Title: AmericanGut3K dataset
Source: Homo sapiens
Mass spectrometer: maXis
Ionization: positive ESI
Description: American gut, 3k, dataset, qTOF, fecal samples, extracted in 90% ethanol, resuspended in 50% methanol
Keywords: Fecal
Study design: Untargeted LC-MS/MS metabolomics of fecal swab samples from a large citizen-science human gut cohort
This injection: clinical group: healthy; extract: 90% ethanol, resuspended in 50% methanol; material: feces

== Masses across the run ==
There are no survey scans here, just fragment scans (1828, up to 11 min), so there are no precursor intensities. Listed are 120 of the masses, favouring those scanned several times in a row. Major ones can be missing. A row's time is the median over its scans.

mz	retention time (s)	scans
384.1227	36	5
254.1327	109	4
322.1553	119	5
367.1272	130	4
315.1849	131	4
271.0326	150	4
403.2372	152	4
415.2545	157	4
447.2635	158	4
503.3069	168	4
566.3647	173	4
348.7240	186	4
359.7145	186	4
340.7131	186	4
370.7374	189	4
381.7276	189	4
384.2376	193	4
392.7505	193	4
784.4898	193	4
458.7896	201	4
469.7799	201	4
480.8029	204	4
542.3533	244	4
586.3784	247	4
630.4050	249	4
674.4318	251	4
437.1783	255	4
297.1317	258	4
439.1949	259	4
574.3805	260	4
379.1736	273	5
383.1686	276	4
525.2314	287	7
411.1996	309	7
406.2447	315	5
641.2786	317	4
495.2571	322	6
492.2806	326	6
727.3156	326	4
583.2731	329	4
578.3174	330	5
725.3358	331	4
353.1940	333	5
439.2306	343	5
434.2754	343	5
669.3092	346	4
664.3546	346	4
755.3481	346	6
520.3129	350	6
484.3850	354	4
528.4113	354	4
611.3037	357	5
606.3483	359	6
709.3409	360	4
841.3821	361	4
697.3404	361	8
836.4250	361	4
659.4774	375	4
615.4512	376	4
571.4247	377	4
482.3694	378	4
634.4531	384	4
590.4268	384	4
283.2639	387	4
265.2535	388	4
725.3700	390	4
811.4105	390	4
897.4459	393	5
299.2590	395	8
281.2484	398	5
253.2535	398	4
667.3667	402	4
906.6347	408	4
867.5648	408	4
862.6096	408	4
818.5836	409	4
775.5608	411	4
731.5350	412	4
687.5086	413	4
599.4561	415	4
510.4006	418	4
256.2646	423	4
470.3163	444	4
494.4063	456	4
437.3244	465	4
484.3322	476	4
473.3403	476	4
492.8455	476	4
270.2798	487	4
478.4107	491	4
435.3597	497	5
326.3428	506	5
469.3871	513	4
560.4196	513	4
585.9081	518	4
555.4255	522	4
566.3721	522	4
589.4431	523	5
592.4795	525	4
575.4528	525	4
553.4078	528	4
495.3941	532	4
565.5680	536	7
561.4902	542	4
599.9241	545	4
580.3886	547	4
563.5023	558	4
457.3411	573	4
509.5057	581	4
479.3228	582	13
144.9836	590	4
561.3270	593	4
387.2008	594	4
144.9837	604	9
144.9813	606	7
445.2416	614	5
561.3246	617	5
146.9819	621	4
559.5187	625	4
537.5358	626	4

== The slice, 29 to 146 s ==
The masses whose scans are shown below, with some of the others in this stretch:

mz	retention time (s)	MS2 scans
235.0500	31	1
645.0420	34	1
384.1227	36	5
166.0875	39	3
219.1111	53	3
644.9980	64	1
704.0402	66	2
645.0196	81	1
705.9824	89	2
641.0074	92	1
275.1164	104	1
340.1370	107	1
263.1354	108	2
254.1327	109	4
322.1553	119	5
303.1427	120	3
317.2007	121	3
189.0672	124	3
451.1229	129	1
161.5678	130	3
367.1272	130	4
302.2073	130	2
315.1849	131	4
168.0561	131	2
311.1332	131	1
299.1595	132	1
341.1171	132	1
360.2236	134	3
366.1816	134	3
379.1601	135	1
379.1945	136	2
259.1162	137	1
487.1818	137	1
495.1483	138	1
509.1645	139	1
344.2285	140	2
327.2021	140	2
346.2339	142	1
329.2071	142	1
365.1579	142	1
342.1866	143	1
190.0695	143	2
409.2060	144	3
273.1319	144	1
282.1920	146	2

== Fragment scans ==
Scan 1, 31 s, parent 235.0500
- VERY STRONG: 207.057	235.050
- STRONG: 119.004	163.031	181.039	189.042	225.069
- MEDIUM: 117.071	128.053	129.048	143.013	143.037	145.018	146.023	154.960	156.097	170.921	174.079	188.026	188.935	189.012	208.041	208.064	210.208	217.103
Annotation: Reads as metal adduct ion. (p = 0.86)

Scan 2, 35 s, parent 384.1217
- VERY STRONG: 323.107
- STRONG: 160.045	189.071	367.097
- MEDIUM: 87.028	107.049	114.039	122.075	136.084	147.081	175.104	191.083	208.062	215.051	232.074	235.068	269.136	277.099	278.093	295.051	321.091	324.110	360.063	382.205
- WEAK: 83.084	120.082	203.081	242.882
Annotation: Ion formula probably C16H22N3O6S+. (p = 0.71).
Peaks: m/z 367.097 C16H19N2O6S+ | m/z 323.107 C15H19N2O4S+ | m/z 321.091 C15H17N2O4S+ | m/z 295.051 C16H11N2O2S+ | m/z 278.093 C16H12N3O2+ | m/z 277.099 C14H17N2O2S+ | m/z 232.074 C8H14N3O3S+ | m/z 215.051 C13H11OS+ | m/z 203.081 C11H11N2O2+ | m/z 147.081 C10H11O+ | m/z 122.075 C3H12N3S+ | m/z 107.049 C7H7O+ | m/z 83.084 C6H11+

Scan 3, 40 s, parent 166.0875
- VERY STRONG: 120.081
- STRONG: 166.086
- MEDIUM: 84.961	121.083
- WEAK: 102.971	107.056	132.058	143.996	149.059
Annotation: The ion is C9H12NO2+. (p = 0.90).
Possible structures (probability): Cinnamic acid, O=C(O)C=Cc1ccccc1 as [M+NH4]+ 0.23 | Phenylalanine, NC(Cc1ccccc1)C(=O)O as [M+H]+ 0.04 | other 0.73
Peaks: m/z 166.086 precursor | m/z 120.081 C8H10N+

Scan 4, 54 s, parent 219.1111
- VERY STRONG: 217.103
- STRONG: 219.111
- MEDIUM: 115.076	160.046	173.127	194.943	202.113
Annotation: Ion formula probably C12H15N2O2+. This scan alone may not settle the call.

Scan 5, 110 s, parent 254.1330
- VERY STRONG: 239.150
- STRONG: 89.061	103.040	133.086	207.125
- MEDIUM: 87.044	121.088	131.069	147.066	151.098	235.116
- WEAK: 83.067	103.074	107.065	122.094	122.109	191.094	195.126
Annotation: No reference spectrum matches. No confident formula. By mass alone: 87.044 C4H7O2+.

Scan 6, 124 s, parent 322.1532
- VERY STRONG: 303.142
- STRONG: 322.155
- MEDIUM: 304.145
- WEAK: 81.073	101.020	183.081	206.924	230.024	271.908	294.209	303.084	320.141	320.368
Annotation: Ion formula probably C19H20N3O2+. This scan alone may not settle the call.

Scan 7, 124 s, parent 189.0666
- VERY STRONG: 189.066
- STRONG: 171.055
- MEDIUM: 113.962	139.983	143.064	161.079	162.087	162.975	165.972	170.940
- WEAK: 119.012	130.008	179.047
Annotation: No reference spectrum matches. Candidate ion formulas, none certain: C10H9N2O2+ 0.51. If right, neutral C10H8N2O2, [M+H]+. Neutral losses: H2O to 171.055.

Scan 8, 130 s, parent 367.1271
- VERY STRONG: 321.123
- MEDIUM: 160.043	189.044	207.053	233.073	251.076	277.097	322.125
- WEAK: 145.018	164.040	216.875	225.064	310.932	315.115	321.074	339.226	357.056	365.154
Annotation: C20H19N2O5+; most likely C20H18N2O5 as [M+H]+. No structure assigned. This scan alone may not settle the call. (p = 0.74).
Peaks: m/z 321.123 C19H17N2O3+ | m/z 321.074 C19H13O5+ | m/z 277.097 C17H13N2O2+ | m/z 207.053 C10H9NO4+•

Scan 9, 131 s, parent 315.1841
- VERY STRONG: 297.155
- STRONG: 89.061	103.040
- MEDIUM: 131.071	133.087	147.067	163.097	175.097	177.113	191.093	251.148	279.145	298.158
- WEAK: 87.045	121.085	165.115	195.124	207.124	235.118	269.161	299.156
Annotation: Likely magnesium adduct ion: MgC15H31O3S+. (p = 0.50)

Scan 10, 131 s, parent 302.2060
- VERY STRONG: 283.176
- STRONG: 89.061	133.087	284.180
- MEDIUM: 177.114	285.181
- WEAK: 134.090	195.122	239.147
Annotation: Likely magnesium adduct ion: MgC16H31O2Na+. (p = 0.53)

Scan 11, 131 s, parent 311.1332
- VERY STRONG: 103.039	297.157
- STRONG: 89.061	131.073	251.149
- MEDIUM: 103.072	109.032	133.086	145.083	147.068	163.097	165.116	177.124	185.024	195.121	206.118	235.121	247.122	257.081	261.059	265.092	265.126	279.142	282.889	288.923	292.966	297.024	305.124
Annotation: Ion formula probably C12H23O9+.

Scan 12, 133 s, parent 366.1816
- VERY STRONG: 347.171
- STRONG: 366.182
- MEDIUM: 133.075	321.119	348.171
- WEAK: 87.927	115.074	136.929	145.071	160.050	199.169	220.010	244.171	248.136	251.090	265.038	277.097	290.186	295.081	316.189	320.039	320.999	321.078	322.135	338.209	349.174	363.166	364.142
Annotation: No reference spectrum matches. No confident formula. Neutral losses: H2O to 348.171.

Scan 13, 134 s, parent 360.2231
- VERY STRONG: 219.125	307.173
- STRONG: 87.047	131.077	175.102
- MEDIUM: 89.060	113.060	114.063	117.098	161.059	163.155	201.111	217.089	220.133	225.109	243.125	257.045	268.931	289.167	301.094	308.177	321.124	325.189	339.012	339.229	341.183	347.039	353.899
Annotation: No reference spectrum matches. No confident formula. By mass alone: 163.155 C6H19N4O+, 113.060 C6H9O2+, 89.060 C4H9O2+.

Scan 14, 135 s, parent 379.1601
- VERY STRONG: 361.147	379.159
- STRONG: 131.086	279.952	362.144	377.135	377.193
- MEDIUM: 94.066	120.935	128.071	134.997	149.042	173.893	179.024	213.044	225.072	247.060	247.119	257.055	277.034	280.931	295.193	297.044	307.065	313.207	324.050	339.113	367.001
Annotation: Ion formula probably C17H23N4O6+. This scan alone may not settle the call.

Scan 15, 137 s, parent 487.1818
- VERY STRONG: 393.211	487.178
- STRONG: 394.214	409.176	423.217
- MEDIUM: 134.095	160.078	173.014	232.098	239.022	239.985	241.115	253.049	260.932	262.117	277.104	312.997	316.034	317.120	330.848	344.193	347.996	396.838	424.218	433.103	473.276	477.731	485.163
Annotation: Ion formula probably C22H31O12+. This ion alone may not settle the call. Some main peaks are unassigned, so the spectrum may be mixed.

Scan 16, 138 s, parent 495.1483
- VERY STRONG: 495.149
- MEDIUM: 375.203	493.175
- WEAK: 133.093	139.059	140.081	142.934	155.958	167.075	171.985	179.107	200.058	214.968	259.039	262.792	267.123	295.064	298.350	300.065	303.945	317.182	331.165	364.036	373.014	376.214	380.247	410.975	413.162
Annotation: Ion formula probably C19H28KN4O9+. This ion alone may not settle the call.

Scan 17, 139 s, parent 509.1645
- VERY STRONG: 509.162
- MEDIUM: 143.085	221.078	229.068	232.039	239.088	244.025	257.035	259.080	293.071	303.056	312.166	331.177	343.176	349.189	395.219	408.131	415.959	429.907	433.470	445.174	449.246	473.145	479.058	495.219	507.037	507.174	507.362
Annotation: Ion formula probably C22H30NaO12+. This scan alone may not settle the call.

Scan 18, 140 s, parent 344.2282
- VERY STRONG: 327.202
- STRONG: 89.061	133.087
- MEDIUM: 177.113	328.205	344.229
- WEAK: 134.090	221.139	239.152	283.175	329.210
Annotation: [M+NH4]+ of C14H30O8, probably heptaethylene glycol, OCCOCCOCCOCCOCCOCCOCCO. (p = 0.89). Class: Organooxygen compounds. This scan alone may not settle the call.
Possible structures for C14H30O8 [M+NH4]+ (probability): heptaethylene glycol, OCCOCCOCCOCCOCCOCCOCCO 0.89 | other 0.11
Peaks: m/z 344.229 precursor | m/z 327.202 C14H31O8+

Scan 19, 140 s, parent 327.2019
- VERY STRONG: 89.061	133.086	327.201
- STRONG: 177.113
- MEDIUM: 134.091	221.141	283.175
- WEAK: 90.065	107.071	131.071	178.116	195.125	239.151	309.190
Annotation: Appears at about the same time as scan 18, and the two masses fit one molecule, C14H30O8, as [M+NH4]+ there and [M+H]+ here. So this ion is probably C14H31O8+.

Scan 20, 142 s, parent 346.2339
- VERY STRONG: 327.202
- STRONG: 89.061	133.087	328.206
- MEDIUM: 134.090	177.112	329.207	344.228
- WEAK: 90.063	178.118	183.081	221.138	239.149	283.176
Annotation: [M+NH4]+ of C14H30O8; best candidate, uncertain: heptaethylene glycol, OCCOCCOCCOCCOCCOCCOCCO. What was isolated is the M+2 isotope of that ion. (p = 0.57)

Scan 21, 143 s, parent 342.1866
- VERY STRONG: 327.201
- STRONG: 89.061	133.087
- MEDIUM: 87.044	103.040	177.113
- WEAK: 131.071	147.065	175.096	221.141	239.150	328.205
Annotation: Likely magnesium adduct ion: MgC18H28N3S+. (p = 0.64)

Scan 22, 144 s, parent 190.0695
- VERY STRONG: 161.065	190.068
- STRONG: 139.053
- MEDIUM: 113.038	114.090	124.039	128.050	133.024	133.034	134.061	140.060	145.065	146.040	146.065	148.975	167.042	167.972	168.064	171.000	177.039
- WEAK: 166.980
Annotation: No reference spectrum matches. No confident formula. By mass alone: 128.050 C9H6N+, 113.038 C9H5+.

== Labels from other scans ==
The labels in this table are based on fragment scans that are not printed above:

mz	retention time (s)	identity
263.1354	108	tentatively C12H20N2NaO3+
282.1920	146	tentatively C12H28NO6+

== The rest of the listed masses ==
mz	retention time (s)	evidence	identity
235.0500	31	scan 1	probably a metal adduct ion
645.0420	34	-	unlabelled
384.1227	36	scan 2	tentatively C16H22N3O6S+
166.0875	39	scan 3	C9H12NO2+
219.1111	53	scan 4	tentatively C12H15N2O2+
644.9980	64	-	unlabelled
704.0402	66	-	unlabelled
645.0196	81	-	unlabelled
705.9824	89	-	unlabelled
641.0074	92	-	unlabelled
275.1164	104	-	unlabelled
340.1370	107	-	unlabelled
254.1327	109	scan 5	unlabelled
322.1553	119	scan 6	tentatively C19H20N3O2+
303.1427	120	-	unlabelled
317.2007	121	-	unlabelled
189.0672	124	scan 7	unlabelled
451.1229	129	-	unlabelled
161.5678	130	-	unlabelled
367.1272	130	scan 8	probably C20H18N2O5 [M+H]+
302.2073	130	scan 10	probably a magnesium adduct ion
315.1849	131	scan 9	probably a magnesium adduct ion
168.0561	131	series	probably an ethoxylated polymer, one of a series with steps of C2H4O
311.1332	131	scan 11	tentatively C12H23O9+
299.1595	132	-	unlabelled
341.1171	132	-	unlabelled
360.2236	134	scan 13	unlabelled
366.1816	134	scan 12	unlabelled
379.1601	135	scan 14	tentatively C17H23N4O6+
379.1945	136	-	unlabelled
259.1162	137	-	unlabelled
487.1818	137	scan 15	tentatively C22H31O12+ (the spectrum may be mixed)
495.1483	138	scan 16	tentatively C19H28KN4O9+
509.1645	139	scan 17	tentatively C22H30NaO12+
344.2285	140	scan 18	likely heptaethylene glycol, C14H30O8 [M+NH4]+, usually a lab contaminant
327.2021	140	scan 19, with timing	probably [M+H]+ of the molecule that gives 344.2285 (likely heptaethylene glycol), usually a lab contaminant
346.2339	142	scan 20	perhaps an isotope peak of C14H34NO8+
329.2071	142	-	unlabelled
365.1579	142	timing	probably [M+K]+ of the molecule that gives 344.2285 (likely heptaethylene glycol), usually a lab contaminant
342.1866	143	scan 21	probably a magnesium adduct ion, in a PEG-type series, so probably a contaminant
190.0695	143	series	probably an ethoxylated polymer, one of a series with steps of C2H4O
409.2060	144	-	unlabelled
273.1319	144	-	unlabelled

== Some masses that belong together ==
- At 140 s, 3 masses probably come from one molecule, likely heptaethylene glycol (C14H30O8), usually a lab contaminant: 344.2285 [M+NH4]+, 327.2021 [M+H]+ and 365.1579 [M+K]+.